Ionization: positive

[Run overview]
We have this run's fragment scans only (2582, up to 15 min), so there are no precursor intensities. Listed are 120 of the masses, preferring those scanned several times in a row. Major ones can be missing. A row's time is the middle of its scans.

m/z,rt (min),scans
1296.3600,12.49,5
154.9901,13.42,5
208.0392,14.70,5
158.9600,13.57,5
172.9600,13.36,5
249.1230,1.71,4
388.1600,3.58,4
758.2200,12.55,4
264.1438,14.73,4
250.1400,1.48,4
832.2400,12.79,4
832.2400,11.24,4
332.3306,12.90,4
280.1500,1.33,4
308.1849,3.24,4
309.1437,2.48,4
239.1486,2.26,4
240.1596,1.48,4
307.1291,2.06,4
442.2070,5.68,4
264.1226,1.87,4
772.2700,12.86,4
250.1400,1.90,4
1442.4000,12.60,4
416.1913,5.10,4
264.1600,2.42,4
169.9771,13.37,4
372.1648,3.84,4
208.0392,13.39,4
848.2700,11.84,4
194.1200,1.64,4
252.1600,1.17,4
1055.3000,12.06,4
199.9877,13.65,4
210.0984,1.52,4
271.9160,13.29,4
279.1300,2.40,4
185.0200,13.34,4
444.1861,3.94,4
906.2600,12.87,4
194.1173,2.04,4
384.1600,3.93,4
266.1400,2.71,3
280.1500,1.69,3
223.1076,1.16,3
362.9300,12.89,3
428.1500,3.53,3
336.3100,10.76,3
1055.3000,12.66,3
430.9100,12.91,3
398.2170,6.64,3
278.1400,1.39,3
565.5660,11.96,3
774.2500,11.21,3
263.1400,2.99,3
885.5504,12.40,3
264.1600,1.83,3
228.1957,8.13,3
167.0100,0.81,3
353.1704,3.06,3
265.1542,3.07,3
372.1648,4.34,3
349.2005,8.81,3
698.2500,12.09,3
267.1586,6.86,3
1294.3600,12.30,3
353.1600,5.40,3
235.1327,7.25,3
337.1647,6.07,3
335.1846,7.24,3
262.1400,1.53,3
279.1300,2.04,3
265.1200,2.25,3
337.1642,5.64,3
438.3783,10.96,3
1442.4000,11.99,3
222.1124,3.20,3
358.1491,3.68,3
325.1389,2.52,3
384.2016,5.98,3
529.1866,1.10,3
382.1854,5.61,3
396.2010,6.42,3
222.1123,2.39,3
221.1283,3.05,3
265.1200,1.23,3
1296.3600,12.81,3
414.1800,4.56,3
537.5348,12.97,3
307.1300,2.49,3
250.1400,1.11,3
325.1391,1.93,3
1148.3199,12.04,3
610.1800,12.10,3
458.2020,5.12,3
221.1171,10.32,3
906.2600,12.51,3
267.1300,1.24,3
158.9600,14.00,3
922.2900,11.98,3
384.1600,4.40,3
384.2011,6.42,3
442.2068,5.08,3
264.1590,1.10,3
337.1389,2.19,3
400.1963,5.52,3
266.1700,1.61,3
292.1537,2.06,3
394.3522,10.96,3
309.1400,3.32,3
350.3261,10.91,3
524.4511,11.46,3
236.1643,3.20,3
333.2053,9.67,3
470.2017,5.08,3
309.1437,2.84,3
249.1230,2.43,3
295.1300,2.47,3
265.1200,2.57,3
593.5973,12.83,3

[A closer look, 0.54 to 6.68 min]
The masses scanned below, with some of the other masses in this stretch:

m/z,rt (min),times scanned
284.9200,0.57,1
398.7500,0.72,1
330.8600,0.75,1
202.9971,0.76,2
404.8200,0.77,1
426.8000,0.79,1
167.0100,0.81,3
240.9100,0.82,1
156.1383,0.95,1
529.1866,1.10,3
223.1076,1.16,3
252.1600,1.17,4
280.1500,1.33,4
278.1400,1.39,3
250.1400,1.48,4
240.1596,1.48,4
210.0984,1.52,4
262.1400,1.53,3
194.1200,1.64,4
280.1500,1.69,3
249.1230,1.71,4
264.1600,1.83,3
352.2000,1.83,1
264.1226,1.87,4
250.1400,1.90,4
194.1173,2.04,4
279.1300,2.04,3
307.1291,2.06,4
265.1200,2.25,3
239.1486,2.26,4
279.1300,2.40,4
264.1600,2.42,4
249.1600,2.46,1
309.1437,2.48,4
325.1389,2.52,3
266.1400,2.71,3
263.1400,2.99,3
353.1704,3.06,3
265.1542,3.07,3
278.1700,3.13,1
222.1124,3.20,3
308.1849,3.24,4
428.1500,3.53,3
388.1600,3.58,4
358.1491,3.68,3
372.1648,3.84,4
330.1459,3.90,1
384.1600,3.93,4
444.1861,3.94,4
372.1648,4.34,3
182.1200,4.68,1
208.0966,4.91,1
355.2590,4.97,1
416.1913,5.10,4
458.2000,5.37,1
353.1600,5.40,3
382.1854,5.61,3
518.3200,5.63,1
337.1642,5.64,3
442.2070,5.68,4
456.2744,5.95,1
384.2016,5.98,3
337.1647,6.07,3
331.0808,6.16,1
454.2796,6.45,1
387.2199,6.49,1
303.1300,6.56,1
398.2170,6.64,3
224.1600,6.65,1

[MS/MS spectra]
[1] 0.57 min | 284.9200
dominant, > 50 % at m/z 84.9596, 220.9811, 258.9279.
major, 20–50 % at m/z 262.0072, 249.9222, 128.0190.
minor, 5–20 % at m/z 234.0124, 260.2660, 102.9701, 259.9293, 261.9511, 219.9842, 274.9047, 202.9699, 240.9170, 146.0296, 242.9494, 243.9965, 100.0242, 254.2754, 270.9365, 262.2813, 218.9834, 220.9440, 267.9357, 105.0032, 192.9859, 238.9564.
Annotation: Likely inorganic or metal-containing ion. (p = 0.65)

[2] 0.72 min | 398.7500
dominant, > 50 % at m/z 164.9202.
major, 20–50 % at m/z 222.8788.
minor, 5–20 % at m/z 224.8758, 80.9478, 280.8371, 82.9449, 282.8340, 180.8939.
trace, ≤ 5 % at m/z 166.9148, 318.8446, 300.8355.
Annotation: Likely inorganic or metal-containing ion. (p = 0.80)

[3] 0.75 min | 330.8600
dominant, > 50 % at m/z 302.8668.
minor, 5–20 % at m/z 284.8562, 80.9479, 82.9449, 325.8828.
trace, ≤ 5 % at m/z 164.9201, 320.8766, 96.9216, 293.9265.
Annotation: Likely inorganic or metal-containing ion. (p = 0.80)

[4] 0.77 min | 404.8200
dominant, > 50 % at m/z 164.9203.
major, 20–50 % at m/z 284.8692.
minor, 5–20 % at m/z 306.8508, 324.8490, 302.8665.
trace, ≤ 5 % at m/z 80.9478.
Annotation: Likely inorganic or metal-containing ion. (p = 0.80)

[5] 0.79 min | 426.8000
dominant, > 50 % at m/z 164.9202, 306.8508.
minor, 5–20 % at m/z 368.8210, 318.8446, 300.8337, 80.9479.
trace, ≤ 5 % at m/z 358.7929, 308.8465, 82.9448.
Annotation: Likely inorganic or metal-containing ion. (p = 0.80)

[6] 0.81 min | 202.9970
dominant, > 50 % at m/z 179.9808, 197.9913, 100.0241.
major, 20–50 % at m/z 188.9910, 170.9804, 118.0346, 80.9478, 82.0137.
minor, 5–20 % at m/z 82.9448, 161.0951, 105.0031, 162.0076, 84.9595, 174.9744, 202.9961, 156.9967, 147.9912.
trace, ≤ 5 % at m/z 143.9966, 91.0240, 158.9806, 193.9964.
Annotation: Likely inorganic or metal-containing ion. A better scan would help confirm this. (p = 0.78)

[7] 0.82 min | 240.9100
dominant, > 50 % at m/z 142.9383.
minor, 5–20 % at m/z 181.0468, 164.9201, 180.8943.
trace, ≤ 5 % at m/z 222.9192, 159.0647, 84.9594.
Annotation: Likely inorganic or metal-containing ion. (p = 0.80)

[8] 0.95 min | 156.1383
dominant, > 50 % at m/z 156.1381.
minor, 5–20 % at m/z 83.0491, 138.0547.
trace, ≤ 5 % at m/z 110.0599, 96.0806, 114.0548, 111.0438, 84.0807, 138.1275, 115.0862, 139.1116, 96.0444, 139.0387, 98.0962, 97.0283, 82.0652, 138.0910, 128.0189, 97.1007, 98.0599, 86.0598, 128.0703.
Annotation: Ion C9H18NO+, likely [M+H]+ of C9H17NO; structure open. (p = 0.84).
Annotated peaks:
  82.0652 C5H8N+ (C4H10O lost)
  83.0491 C5H7O+ (C4H11N lost)
  84.0807 C5H10N+ (C4H8O lost)
  86.0598 C4H8NO+ (C5H10 lost)
  96.0806 C6H10N+ (C3H8O lost)
  97.1007 C7H13+ (C2H5NO lost)
  98.0599 C5H8NO+ (C4H10 lost)
  98.0962 C6H12N+ (C3H6O lost)
  138.1275 C9H16N+ (H2O lost)
  139.1116 C9H15O+ (NH3 lost)
  156.1381 C9H18NO+ precursor

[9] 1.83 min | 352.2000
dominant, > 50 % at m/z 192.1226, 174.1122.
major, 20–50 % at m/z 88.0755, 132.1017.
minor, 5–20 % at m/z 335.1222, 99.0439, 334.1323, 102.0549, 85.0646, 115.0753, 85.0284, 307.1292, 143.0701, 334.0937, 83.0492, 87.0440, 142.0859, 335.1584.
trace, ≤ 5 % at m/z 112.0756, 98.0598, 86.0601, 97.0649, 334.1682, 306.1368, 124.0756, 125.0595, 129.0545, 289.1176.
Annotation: Fragments with one fitting formula: 174.1122 C8H16NO3+, 143.0701 C7H11O3+, 142.0859 C7H12NO2+, 132.1017 C6H14NO2+, 115.0753 C6H11O2+, 102.0549 C4H8NO2+, 99.0439 C5H7O2+, 88.0755 C4H10NO+, 87.0440 C4H7O2+, 85.0646 C5H9O+, 85.0284 C4H5O2+, 83.0492 C5H7O+.

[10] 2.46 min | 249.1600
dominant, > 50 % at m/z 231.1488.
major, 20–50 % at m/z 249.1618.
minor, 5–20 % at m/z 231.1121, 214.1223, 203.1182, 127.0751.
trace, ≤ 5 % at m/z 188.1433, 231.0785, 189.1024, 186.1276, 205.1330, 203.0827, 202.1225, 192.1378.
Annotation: Ion C14H21N2O2+, likely [M+H]+ of C14H20N2O2; structure open. (p = 0.72).
Annotated peaks:
  127.0751 C7H11O2+
  188.1433 C13H18N+ (CH3NO2 lost)
  203.1182 C12H15N2O+ (C2H6O lost)
  214.1223 C14H16NO+ (H2O + NH3 lost)
  231.1488 C14H19N2O+ (H2O lost)
  249.1618 C14H21N2O2+ precursor

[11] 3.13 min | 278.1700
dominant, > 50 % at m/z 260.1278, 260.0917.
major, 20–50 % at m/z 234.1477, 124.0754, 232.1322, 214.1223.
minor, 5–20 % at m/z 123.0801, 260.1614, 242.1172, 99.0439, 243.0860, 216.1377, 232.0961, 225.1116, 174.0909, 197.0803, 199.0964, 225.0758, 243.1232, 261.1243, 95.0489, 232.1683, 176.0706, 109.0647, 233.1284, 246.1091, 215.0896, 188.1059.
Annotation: Fragments with one fitting formula: 99.0439 C5H7O2+.

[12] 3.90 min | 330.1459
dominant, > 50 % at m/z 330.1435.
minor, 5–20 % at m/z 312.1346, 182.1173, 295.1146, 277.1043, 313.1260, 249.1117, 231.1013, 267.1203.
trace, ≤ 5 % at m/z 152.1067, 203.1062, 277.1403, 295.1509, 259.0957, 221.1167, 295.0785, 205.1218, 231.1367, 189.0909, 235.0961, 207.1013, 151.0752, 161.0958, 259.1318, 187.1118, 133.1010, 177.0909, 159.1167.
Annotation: Mass differences fit H2O to 312.1346. Fragments with one fitting formula: 159.1167 C12H15+, 152.1067 C9H14NO+, 151.0752 C9H11O2+, 133.1010 C10H13+.

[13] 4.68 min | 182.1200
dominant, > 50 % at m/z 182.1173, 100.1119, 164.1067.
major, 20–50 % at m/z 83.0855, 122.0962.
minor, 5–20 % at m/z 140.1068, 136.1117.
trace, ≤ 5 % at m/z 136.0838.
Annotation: Unassigned.

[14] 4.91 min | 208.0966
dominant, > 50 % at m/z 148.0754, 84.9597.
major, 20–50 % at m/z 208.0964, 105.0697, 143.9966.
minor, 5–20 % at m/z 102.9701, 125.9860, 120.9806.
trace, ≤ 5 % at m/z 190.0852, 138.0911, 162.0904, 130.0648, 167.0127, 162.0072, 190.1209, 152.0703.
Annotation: Ion C11H14NO3+, likely [M+H]+ of C11H13NO3; structure open. (p = 0.74).
Annotated peaks:
  105.0697 C8H9+
  148.0754 C9H10NO+ (C2H4O2 lost)
  190.0852 C11H12NO2+ (H2O lost)
  208.0964 C11H14NO3+ precursor

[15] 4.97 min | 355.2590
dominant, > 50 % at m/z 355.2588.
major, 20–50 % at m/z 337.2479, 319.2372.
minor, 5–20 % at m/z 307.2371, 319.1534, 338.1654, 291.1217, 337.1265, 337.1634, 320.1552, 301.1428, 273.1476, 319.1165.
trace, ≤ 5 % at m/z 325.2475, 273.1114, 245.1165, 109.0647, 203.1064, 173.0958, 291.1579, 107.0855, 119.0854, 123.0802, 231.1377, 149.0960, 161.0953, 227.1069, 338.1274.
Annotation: Tentative composition C19H35N2O4+. (p = 0.79).
Annotated peaks:
  107.0855 C8H11+
  109.0647 C7H9O+
  119.0854 C9H11+
  123.0802 C8H11O+
  149.0960 C10H13O+
  161.0953 C11H13O+
  173.0958 C12H13O+
  307.2371 C18H31N2O2+ (CH4O2 lost)
  319.2372 C19H31N2O2+ (2 H2O lost)
  325.2475 C18H33N2O3+ (CH2O lost)
  337.2479 C19H33N2O3+ (H2O lost)
  355.2588 C19H35N2O4+ precursor
Candidates for C19H36N2O5 [M+H-H2O]+, with the chance of each:
  Lipoxamycin, CC(C)CCCC(=O)CCCCCCC(=O)CCN(O)C(=O)C(N)CO 29%
  something else 71%

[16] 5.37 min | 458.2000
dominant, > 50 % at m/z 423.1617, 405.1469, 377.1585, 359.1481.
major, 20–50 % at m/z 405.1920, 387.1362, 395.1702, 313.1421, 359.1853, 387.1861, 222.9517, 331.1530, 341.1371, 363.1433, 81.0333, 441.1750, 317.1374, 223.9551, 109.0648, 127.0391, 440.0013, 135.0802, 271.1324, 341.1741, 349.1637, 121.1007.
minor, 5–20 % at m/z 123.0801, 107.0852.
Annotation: Ion C21H32NO10+, likely [M+NH4]+ of C21H28O10; structure open. (p = 0.94).
Annotated peaks:
  81.0333 C5H5O+
  107.0852 C8H11+
  109.0648 C7H9O+
  121.1007 C9H13+
  123.0801 C8H11O+
  127.0391 C6H7O3+
  135.0802 C9H11O+
  313.1421 C19H21O4+
  317.1374 C18H21O5+
  331.1530 C19H23O5+
  341.1371 C20H21O5+
  349.1637 C19H25O6+
  359.1481 C20H23O6+
  363.1433 C19H23O7+
  377.1585 C20H25O7+
  395.1702 C20H27O8+ (CH5NO2 lost)
  441.1750 C21H29O10+ (NH3 lost)

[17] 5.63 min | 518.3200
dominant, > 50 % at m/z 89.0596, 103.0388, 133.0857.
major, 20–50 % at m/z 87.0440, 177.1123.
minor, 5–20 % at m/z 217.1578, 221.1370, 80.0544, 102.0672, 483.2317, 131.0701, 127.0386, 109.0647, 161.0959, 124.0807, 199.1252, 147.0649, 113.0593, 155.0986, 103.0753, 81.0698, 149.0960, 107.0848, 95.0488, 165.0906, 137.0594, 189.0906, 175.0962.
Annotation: Fragments with one fitting formula: 149.0960 C10H13O+, 147.0649 C6H11O4+, 137.0594 C8H9O2+, 133.0857 C6H13O3+, 131.0701 C6H11O3+, 127.0386 C6H7O3+, 113.0593 C6H9O2+, 109.0647 C7H9O+, 103.0753 C5H11O2+, 103.0388 C4H7O3+, 95.0488 C6H7O+, 89.0596 C4H9O2+, 87.0440 C4H7O2+, 81.0698 C6H9+. Possible markers: 133.0857 (polyethylene glycol unit), 89.0596 (polyethylene glycol unit).

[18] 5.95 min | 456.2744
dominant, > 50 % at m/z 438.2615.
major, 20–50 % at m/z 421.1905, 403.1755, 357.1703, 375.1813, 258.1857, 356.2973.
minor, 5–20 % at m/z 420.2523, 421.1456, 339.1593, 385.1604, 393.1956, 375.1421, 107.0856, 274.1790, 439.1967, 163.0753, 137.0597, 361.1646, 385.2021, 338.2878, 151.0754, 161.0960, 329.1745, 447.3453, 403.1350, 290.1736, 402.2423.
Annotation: Mass differences fit 2 H2O to 420.2523. Fragments with one fitting formula: 151.0754 C9H11O2+, 137.0597 C8H9O2+, 107.0856 C8H11+.

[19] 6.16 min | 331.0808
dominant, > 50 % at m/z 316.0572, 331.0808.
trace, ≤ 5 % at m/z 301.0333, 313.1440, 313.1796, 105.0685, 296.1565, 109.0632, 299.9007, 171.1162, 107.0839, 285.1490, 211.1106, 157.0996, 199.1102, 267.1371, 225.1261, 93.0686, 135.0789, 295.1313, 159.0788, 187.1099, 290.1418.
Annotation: Tentative composition C17H15O7+. (p = 0.88).
Annotated peaks:
  301.0333 C15H9O7+ (C2H6 lost)
  316.0572 C16H12O7+•
  331.0808 C17H15O7+ precursor

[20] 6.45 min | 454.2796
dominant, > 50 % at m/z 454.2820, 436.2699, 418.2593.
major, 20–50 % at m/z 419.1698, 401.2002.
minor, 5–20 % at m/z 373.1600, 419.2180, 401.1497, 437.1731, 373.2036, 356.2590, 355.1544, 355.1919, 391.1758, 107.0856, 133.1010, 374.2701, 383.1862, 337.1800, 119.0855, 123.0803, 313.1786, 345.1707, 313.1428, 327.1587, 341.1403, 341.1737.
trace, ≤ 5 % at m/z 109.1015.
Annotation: Mass differences fit H2O to 436.2699, 2 H2O to 418.2593. Fragments with one fitting formula: 133.1010 C10H13+, 123.0803 C8H11O+, 119.0855 C9H11+, 107.0856 C8H11+.

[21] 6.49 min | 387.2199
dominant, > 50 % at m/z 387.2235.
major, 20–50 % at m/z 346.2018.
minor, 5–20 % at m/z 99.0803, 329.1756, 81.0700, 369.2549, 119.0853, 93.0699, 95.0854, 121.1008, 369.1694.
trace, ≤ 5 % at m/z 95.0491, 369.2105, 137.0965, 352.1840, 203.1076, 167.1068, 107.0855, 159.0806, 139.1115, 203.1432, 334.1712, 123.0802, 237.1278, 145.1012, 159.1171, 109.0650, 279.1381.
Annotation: Fragments with one fitting formula: 167.1068 C10H15O2+, 145.1012 C11H13+, 139.1115 C9H15O+, 123.0802 C8H11O+, 121.1008 C9H13+, 119.0853 C9H11+, 109.0650 C7H9O+, 107.0855 C8H11+, 99.0803 C6H11O+, 95.0854 C7H11+, 95.0491 C6H7O+, 93.0699 C7H9+, 81.0700 C6H9+.

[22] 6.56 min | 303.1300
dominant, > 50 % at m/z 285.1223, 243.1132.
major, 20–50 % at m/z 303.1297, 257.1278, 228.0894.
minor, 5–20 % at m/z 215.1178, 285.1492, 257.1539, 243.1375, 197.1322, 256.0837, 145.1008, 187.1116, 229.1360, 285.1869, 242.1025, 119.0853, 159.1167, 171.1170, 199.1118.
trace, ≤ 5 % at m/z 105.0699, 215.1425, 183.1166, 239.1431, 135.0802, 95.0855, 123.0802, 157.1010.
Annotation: Fragments with one fitting formula: 145.1008 C11H13+, 119.0853 C9H11+.

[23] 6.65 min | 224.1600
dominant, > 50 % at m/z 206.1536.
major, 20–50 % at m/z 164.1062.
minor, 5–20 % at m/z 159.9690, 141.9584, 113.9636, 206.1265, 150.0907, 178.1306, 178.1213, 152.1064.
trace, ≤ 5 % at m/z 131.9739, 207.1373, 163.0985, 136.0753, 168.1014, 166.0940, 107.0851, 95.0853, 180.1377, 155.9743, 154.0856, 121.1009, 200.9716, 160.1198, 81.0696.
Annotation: Not annotated.

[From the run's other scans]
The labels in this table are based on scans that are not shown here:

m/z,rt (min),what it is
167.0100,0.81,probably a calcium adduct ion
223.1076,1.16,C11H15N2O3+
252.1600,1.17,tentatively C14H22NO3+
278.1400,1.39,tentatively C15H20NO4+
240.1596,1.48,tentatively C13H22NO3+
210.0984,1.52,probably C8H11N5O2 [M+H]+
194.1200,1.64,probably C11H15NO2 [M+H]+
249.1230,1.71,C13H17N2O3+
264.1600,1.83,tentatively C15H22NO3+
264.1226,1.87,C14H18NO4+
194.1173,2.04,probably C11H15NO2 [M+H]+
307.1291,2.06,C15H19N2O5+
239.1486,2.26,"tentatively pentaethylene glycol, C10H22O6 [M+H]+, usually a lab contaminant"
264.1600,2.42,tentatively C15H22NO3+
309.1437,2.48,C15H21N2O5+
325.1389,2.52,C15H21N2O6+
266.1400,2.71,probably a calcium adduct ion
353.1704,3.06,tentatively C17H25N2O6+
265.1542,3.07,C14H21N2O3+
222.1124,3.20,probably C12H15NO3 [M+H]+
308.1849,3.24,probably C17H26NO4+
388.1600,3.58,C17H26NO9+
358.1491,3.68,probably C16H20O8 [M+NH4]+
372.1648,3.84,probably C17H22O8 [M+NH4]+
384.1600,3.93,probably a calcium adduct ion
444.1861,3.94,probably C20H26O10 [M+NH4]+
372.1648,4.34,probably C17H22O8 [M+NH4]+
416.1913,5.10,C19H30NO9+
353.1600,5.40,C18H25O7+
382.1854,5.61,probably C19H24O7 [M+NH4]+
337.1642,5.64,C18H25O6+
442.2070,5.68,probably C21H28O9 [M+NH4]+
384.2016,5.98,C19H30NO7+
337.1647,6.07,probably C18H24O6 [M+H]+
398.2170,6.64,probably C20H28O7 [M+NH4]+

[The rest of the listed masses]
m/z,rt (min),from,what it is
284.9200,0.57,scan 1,probably an inorganic or metal-containing ion
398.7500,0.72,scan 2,probably an inorganic or metal-containing ion
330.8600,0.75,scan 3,probably an inorganic or metal-containing ion
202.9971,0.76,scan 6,probably an inorganic or metal-containing ion
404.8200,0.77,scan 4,probably an inorganic or metal-containing ion
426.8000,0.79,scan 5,probably an inorganic or metal-containing ion
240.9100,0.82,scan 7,probably an inorganic or metal-containing ion
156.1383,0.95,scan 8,probably C9H17NO [M+H]+
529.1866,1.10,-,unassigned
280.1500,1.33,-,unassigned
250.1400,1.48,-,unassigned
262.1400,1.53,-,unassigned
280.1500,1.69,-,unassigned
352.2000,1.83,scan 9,unassigned
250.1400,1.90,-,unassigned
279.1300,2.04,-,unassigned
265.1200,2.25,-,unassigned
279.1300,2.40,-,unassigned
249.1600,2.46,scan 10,probably C14H20N2O2 [M+H]+
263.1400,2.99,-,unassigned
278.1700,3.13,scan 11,unassigned
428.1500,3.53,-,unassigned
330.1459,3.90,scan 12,unassigned
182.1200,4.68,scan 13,unassigned
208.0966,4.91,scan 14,probably C11H13NO3 [M+H]+
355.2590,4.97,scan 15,tentatively C19H35N2O4+
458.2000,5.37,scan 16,probably C21H28O10 [M+NH4]+
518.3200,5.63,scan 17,unassigned
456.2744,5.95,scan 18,unassigned
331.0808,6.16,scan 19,tentatively C17H15O7+
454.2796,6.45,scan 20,unassigned
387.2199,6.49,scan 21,unassigned
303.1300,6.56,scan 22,unassigned
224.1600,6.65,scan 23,unassigned